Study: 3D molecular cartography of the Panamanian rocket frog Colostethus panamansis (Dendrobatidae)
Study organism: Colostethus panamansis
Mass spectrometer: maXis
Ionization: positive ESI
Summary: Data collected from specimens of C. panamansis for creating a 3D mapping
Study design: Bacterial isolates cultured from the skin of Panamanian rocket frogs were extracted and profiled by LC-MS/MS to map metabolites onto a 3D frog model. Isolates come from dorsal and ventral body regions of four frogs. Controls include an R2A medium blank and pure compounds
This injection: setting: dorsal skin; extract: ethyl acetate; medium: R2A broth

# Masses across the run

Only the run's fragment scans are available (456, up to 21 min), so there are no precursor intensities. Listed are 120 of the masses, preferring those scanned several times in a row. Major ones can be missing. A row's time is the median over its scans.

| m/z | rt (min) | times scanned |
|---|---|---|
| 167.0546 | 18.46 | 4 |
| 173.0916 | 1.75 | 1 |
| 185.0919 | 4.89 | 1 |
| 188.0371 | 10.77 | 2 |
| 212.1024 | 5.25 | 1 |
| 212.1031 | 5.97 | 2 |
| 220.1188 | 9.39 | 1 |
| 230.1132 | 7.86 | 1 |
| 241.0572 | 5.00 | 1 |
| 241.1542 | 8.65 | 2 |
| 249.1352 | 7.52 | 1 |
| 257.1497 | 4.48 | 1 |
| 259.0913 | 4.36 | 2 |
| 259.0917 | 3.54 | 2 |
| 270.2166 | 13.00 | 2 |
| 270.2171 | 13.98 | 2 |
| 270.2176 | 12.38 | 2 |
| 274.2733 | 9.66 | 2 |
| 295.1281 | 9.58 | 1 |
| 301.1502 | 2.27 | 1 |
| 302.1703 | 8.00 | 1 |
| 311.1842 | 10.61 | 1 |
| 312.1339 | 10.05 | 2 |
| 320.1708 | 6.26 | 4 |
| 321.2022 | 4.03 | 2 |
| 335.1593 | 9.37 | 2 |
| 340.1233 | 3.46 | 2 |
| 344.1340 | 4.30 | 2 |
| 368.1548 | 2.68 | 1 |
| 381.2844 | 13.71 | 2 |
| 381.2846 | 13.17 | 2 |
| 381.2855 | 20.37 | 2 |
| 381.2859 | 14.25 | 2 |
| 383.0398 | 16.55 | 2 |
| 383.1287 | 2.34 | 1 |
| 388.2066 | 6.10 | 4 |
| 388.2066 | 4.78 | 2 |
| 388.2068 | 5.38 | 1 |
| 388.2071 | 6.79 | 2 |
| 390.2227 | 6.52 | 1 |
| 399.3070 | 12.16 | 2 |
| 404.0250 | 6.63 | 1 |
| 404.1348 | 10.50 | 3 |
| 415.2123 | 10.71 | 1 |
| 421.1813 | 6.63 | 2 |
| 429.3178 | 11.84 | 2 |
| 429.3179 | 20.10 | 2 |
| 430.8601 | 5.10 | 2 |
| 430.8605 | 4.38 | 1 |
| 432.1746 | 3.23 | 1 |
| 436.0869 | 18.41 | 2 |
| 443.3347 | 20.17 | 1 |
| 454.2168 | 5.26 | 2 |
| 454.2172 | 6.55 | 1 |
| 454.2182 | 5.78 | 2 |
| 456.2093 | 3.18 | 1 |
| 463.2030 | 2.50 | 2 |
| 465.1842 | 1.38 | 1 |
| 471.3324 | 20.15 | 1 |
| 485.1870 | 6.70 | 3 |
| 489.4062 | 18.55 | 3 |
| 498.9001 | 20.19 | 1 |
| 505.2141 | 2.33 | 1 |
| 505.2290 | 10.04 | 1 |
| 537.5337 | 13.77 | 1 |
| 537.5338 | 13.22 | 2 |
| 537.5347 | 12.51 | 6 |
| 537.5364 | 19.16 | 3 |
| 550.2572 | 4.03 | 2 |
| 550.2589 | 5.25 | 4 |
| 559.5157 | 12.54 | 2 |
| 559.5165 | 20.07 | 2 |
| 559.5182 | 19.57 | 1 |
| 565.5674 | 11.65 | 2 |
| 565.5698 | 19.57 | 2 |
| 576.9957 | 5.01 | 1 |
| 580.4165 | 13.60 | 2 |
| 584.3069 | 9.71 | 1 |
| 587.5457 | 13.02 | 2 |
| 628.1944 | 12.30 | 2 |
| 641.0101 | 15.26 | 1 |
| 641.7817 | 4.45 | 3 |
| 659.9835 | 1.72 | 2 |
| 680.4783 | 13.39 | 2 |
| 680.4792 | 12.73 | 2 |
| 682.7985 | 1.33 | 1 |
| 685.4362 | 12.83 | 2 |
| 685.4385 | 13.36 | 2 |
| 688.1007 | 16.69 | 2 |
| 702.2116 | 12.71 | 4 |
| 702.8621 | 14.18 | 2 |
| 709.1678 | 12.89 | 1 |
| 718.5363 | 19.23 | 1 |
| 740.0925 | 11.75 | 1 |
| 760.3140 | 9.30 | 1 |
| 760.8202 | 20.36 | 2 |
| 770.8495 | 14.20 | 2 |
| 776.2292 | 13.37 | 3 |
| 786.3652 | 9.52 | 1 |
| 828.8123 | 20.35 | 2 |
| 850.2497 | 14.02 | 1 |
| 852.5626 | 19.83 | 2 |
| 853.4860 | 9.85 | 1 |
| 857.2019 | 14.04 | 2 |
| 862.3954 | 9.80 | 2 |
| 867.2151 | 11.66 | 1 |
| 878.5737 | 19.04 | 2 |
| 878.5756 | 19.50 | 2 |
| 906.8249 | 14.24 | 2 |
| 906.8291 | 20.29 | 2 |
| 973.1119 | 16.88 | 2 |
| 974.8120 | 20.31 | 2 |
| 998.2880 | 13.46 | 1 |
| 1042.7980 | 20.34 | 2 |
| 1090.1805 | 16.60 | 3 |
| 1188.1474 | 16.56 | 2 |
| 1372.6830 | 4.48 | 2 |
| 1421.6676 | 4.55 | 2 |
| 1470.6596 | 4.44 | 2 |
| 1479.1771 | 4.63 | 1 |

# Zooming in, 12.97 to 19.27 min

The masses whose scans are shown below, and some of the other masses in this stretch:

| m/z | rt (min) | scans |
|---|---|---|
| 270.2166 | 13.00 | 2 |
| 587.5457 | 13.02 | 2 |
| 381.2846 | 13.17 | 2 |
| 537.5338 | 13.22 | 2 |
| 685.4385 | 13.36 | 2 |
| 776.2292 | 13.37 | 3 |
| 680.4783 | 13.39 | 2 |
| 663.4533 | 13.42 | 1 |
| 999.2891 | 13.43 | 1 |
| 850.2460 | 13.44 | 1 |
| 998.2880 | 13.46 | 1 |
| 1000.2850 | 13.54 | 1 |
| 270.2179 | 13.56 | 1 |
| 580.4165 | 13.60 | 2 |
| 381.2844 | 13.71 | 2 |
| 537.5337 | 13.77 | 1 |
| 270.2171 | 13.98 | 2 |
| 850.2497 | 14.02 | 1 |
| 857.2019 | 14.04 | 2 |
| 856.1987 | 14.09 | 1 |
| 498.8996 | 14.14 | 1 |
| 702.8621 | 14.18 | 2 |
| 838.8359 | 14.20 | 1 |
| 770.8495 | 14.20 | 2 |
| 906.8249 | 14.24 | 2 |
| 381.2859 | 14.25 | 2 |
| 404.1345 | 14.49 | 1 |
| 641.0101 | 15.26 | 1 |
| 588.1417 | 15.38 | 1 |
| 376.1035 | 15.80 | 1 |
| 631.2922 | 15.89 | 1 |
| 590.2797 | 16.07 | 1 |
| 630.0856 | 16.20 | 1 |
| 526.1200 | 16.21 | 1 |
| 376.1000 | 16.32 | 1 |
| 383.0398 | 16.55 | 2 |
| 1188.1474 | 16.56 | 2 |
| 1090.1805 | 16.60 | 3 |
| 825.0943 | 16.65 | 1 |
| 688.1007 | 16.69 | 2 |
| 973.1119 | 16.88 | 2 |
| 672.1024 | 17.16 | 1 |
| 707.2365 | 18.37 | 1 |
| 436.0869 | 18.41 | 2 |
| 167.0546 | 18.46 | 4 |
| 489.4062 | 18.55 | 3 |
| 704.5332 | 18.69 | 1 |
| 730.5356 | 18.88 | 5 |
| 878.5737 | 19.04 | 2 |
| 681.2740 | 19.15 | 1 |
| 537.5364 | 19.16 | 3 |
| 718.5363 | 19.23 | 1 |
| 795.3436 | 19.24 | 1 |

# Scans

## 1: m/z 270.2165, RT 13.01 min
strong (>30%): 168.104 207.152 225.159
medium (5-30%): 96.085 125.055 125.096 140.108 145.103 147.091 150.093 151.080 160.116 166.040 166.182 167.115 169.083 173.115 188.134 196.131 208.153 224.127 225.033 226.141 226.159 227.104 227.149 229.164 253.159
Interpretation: Assigned ions: 225.159 C12H21N2O2+, 207.152 C12H19N2O+, 168.104 C9H14NO2+, 140.108 C8H14NO+. Best ion formula, uncertain: C14H28N3O2+.

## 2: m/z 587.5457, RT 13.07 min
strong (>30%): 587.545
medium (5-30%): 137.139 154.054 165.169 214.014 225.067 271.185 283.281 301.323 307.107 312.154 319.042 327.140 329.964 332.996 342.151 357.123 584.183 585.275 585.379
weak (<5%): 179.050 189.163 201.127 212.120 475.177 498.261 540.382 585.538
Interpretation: The ion is C36H72N2NaO2+. Another ion of the same compound would help confirm this.

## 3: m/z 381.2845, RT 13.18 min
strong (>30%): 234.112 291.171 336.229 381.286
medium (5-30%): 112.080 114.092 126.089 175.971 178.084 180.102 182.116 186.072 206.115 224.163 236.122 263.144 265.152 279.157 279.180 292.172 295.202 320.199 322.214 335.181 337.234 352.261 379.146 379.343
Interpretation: Best ion formula, uncertain: C20H37N4O3+. A better scan would help confirm this.

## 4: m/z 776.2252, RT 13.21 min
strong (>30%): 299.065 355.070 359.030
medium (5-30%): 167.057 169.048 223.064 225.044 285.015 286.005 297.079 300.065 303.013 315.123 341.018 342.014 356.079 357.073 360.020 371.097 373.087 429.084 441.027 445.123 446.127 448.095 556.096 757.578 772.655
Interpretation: Likely siloxane background ion. A better scan would help confirm this.

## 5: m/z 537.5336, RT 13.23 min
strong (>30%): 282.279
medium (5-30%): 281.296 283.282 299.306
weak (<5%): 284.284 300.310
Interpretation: Fragments: 299.306 C18H39N2O+, 282.279 C18H36NO+, 281.296 C18H37N2+. [M+H]+ of C34H68N2O2; a weak lead is N-[2-(hexadecanoylamino)ethyl]hexadecanamide, CCCCCCCCCCCCCCCC(=O)NCCNC(=O)CCCCCCCCCCCCCCC or something close to it. Class: Fatty Acyls.

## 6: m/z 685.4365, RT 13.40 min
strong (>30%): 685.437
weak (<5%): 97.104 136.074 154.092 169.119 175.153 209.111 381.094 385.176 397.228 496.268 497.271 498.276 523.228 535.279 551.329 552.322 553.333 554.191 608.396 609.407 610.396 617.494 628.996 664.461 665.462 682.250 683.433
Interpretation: Best ion formula, uncertain: C42H63NaO4P+. Another ion of the same compound would help confirm this.

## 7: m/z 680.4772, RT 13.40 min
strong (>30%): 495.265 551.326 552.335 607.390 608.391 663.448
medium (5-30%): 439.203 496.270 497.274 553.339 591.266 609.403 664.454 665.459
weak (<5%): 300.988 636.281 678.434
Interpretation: Fragment formulas: 663.448 C42H64O4P+, 607.390 C38H56O4P+, 551.326 C34H48O4P+, 495.265 C30H40O4P+. Best ion formula, uncertain: C42H67NO4P+.

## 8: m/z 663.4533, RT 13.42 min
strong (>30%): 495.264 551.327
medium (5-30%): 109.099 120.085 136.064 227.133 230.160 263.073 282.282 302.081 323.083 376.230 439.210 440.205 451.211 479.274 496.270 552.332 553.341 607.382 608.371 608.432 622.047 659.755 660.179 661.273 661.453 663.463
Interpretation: Assigned product ions: 551.327 C34H48O4P+, 495.264 C30H40O4P+, 109.099 C8H13+. [M+H]+ of C42H63O4P; a weak lead is Tris(2,4-di-tert-butylphenyl)phosphate, CC(C)(C)c1ccc(OP(=O)(Oc2ccc(C(C)(C)C)cc2C(C)(C)C)Oc2ccc(C(C)(C)C)cc2C(C)(C)C)c(C(C)(C)C)c1 or something close to it.
Possible structures for C42H63O4P [M+H]+ (probability): 0.43 Tris(2,4-di-tert-butylphenyl)phosphate, CC(C)(C)c1ccc(OP(=O)(Oc2ccc(C(C)(C)C)cc2C(C)(C)C)Oc2ccc(C(C)(C)C)cc2C(C)(C)C)c(C(C)(C)C)c1; 0.57 something else

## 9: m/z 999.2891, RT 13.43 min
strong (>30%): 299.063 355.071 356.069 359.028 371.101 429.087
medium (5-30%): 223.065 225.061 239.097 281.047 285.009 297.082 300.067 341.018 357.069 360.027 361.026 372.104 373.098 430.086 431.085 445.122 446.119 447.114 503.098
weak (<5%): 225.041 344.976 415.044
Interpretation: Likely siloxane background ion.

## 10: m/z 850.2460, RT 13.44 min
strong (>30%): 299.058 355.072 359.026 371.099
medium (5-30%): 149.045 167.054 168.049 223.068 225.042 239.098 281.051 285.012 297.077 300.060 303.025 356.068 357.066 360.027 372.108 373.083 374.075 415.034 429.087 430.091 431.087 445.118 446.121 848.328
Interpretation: Likely siloxane background ion.

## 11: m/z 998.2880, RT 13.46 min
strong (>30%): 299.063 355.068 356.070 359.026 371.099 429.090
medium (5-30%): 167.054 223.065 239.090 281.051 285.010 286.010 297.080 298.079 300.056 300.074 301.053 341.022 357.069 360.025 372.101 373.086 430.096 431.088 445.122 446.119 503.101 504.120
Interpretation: Likely siloxane background ion.

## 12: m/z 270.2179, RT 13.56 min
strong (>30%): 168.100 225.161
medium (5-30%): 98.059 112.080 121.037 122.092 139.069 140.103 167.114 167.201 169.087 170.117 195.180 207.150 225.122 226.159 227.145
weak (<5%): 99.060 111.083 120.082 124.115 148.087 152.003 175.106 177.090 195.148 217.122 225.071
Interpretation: Best ion formula, uncertain: C14H28N3O2+. A better scan would help confirm this.

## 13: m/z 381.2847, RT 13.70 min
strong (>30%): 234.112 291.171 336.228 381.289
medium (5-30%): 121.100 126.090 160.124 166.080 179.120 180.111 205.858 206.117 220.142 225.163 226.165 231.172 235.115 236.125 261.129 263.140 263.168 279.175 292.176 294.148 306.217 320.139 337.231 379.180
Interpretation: Best ion formula, uncertain: C20H37N4O3+. A better scan would help confirm this.

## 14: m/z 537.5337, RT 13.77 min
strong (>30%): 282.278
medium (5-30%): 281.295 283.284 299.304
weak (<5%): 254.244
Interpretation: Peaks explained: 299.304 C18H39N2O+, 282.278 C18H36NO+, 281.295 C18H37N2+. [M+H]+ of C34H68N2O2; a weak lead is N-[2-(hexadecanoylamino)ethyl]hexadecanamide, CCCCCCCCCCCCCCCC(=O)NCCNC(=O)CCCCCCCCCCCCCCC or something close to it. Class: Fatty Acyls.

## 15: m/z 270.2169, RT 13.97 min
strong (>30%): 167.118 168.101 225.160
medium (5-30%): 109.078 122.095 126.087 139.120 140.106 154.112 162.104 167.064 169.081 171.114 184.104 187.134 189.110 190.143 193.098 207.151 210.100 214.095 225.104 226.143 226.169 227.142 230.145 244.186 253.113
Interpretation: Fragments: 225.160 C12H21N2O2+, 168.101 C9H14NO2+, 167.118 C9H15N2O+. Best ion formula, uncertain: C14H28N3O2+.

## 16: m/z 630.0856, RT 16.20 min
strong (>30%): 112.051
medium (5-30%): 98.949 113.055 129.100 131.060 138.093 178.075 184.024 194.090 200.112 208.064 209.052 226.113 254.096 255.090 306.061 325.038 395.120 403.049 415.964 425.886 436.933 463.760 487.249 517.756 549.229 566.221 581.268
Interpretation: Fragments: 200.112 C7H14N5O2+, 138.093 C8H12NO+, 131.060 C8H7N2+. Best ion formula, uncertain: C18H26N5O16P2+.
Possible structures for C18H25N5O16P2 [M+H]+ (probability): 0.08 Nc1ccn(C2OC(COP(=O)(O)OP(=O)(O)OCC3OC(n4ccc(=O)[nH]c4=O)C(O)C3O)C(O)C2O)c(=O)n1; 0.03 Nc1ccn(C2OC(COP(=O)(O)O)C(OP(=O)(O)OCC3OC(n4ccc(=O)[nH]c4=O)C(O)C3O)C2O)c(=O)n1; 0.89 something else

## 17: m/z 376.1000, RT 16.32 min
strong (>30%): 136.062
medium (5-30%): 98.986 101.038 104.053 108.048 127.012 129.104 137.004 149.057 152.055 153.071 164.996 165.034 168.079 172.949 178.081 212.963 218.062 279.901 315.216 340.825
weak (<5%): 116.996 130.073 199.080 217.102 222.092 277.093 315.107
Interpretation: Peaks explained: 178.081 C5H12N3O4+, 149.057 C4H9N2O4+, 129.104 C6H13N2O+, 101.038 C8H5+. Best ion formula, uncertain: C12H19N5O7P+.
Possible structures for C12H18N5O7P [M+H]+ (probability): 0.05 CCOP(=O)(O)OC1C(CO)OC(n2cnc3c(N)ncnc32)C1O (in silico); 0.05 CCOP(=O)(O)OCC1OC(n2cnc3c(N)ncnc32)C(O)C1O; 0.04 COP(=O)(OC)OCC1OC(n2cnc3c(N)ncnc32)C(O)C1O; 0.86 something else

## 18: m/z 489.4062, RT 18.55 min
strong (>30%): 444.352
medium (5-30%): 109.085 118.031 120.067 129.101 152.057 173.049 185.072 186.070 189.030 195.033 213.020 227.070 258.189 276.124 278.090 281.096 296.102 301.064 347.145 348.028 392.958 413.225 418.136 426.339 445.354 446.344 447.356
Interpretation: Tentative formulas, best first: C30H53N2O3+ 0.24. Neutral losses: C2H7N to 444.352.

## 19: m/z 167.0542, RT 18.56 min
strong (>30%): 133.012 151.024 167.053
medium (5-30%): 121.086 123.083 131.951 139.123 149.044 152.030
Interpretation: Best ion formula, uncertain: C5H11O6+. A better scan would help confirm this.
Possible structures for C5H10O6 [M+H]+ (probability): 0.25 Xylonic acid, O=C(O)C(O)C(O)C(O)CO; 0.03 Xylan,Birch, OC1OC(O)C(O)C(O)C1O; 0.72 something else

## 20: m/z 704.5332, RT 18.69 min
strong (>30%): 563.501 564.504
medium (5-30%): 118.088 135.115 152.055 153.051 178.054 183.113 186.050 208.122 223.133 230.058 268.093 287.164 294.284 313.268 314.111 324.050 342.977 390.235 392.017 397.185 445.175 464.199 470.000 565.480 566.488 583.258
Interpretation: Low-mass fragments fit 118.088 C5H12NO2+.

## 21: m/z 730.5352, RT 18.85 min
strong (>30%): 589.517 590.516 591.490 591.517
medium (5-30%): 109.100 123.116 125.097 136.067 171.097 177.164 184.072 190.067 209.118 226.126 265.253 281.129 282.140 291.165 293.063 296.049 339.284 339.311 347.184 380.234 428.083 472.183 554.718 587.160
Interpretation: Fragment formulas: 590.516 C37H68NO4+, 184.072 C5H15NO4P+. Best ion formula, uncertain: C40H77NO8P+. Class: Glycerophospholipids.

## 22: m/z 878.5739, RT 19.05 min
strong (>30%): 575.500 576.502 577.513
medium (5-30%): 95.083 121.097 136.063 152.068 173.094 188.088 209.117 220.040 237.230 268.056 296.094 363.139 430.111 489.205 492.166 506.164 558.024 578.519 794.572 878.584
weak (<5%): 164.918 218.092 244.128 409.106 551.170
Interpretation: Peaks explained: 296.094 C17H14NO4+, 268.056 C8H15NO7P+, 209.117 C12H17O3+. A weak lead: PI 36:3, C45H81O13P, [M+NH4]+.

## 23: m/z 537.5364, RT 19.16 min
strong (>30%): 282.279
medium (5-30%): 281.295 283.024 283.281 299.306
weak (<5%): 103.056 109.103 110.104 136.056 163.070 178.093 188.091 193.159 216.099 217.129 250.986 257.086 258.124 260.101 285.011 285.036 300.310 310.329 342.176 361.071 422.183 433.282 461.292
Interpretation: [M+H]+ of C34H68N2O2; a weak lead is N-[2-(hexadecanoylamino)ethyl]hexadecanamide, CCCCCCCCCCCCCCCC(=O)NCCNC(=O)CCCCCCCCCCCCCCC or something close to it. A better scan would help confirm this.

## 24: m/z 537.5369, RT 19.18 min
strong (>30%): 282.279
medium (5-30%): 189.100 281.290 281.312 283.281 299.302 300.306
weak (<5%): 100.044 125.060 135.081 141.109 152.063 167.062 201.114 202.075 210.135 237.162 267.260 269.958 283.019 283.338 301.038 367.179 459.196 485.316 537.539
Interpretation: Best ion formula, uncertain: C34H69N2O2+. A better scan would help confirm this.
Possible structures for C34H68N2O2 [M+H]+ (probability): 0.25 N-[2-(hexadecanoylamino)ethyl]hexadecanamide, CCCCCCCCCCCCCCCC(=O)NCCNC(=O)CCCCCCCCCCCCCCC; 0.75 something else

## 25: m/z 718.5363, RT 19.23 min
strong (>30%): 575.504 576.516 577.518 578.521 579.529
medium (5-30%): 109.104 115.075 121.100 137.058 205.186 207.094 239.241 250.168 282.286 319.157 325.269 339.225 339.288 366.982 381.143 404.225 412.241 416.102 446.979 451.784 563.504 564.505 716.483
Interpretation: Assigned product ions: 578.521 C33H73NO4P+, 577.518 C37H69O4+, 575.504 C37H67O4+, 563.504 C36H67O4+. [M+H]+ of PE 34:1, C39H76NO8P (rule-based lipid annotation).

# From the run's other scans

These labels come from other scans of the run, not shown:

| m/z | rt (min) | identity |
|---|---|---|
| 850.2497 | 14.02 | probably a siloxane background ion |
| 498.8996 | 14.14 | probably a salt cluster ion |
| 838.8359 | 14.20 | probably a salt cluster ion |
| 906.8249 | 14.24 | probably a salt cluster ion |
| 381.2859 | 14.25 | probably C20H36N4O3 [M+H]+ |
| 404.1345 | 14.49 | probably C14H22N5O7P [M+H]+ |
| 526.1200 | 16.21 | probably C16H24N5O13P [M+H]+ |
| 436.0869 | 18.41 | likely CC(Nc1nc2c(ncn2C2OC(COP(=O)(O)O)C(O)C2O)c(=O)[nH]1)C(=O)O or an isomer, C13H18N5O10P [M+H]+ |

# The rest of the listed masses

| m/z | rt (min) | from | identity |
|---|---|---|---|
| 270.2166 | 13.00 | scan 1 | tentatively C14H28N3O2+ |
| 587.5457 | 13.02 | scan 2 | probably C36H72N2NaO2+ |
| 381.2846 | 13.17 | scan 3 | tentatively C20H37N4O3+ |
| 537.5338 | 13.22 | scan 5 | tentatively N-[2-(hexadecanoylamino)ethyl]hexadecanamide or an isomer, C34H68N2O2 [M+H]+, usually a lab contaminant |
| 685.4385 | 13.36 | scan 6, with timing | probably [M+Na]+ of the molecule that gives 663.4533 (tentatively Tris(2,4-di-tert-butylphenyl)phosphate or an isomer), usually a lab contaminant |
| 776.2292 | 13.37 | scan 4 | probably a siloxane background ion |
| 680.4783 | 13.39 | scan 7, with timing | probably [M+NH4]+ of the molecule that gives 663.4533 (tentatively Tris(2,4-di-tert-butylphenyl)phosphate or an isomer), usually a lab contaminant |
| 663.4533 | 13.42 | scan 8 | tentatively Tris(2,4-di-tert-butylphenyl)phosphate or an isomer, C42H63O4P [M+H]+, usually a lab contaminant |
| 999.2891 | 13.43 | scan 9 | probably a siloxane background ion |
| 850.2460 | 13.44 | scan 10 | probably a siloxane background ion |
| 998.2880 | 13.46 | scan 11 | probably a siloxane background ion |
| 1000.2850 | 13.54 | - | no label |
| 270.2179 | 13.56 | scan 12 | tentatively C14H28N3O2+ |
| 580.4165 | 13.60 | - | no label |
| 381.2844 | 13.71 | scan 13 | tentatively C20H37N4O3+ |
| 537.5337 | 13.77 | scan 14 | tentatively N-[2-(hexadecanoylamino)ethyl]hexadecanamide or an isomer, C34H68N2O2 [M+H]+, usually a lab contaminant |
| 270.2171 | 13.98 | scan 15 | tentatively C14H28N3O2+ |
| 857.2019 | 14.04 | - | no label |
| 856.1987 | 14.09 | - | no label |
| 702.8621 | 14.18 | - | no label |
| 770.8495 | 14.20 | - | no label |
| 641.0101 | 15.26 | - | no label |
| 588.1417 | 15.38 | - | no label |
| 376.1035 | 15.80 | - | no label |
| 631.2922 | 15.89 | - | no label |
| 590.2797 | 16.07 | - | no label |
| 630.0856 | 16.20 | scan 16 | tentatively C18H26N5O16P2+ |
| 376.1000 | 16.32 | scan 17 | tentatively C12H19N5O7P+ |
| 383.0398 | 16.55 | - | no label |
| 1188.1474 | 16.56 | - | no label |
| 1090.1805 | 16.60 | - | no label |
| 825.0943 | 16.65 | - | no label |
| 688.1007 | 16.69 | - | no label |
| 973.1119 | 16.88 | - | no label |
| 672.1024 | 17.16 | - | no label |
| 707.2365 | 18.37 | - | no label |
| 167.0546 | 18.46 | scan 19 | tentatively C5H11O6+ |
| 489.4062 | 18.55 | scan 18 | no label |
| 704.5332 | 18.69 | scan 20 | no label |
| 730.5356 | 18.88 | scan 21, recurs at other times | tentatively C40H77NO8P+ (perhaps background, or a peak's tail) |
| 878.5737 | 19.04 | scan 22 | tentatively PI 36:3, C45H81O13P [M+NH4]+ |
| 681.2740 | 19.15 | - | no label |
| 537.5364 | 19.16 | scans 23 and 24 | tentatively N-[2-(hexadecanoylamino)ethyl]hexadecanamide or an isomer, C34H68N2O2 [M+H]+, usually a lab contaminant |
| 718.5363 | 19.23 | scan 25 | PE 34:1, C39H76NO8P [M+H]+ |
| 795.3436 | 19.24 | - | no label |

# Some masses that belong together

- At 13.42 min, 3 masses probably come from one molecule, tentatively Tris(2,4-di-tert-butylphenyl)phosphate or an isomer (C42H63O4P), usually a lab contaminant: 663.4533 [M+H]+, 685.4385 [M+Na]+ and 680.4783 [M+NH4]+.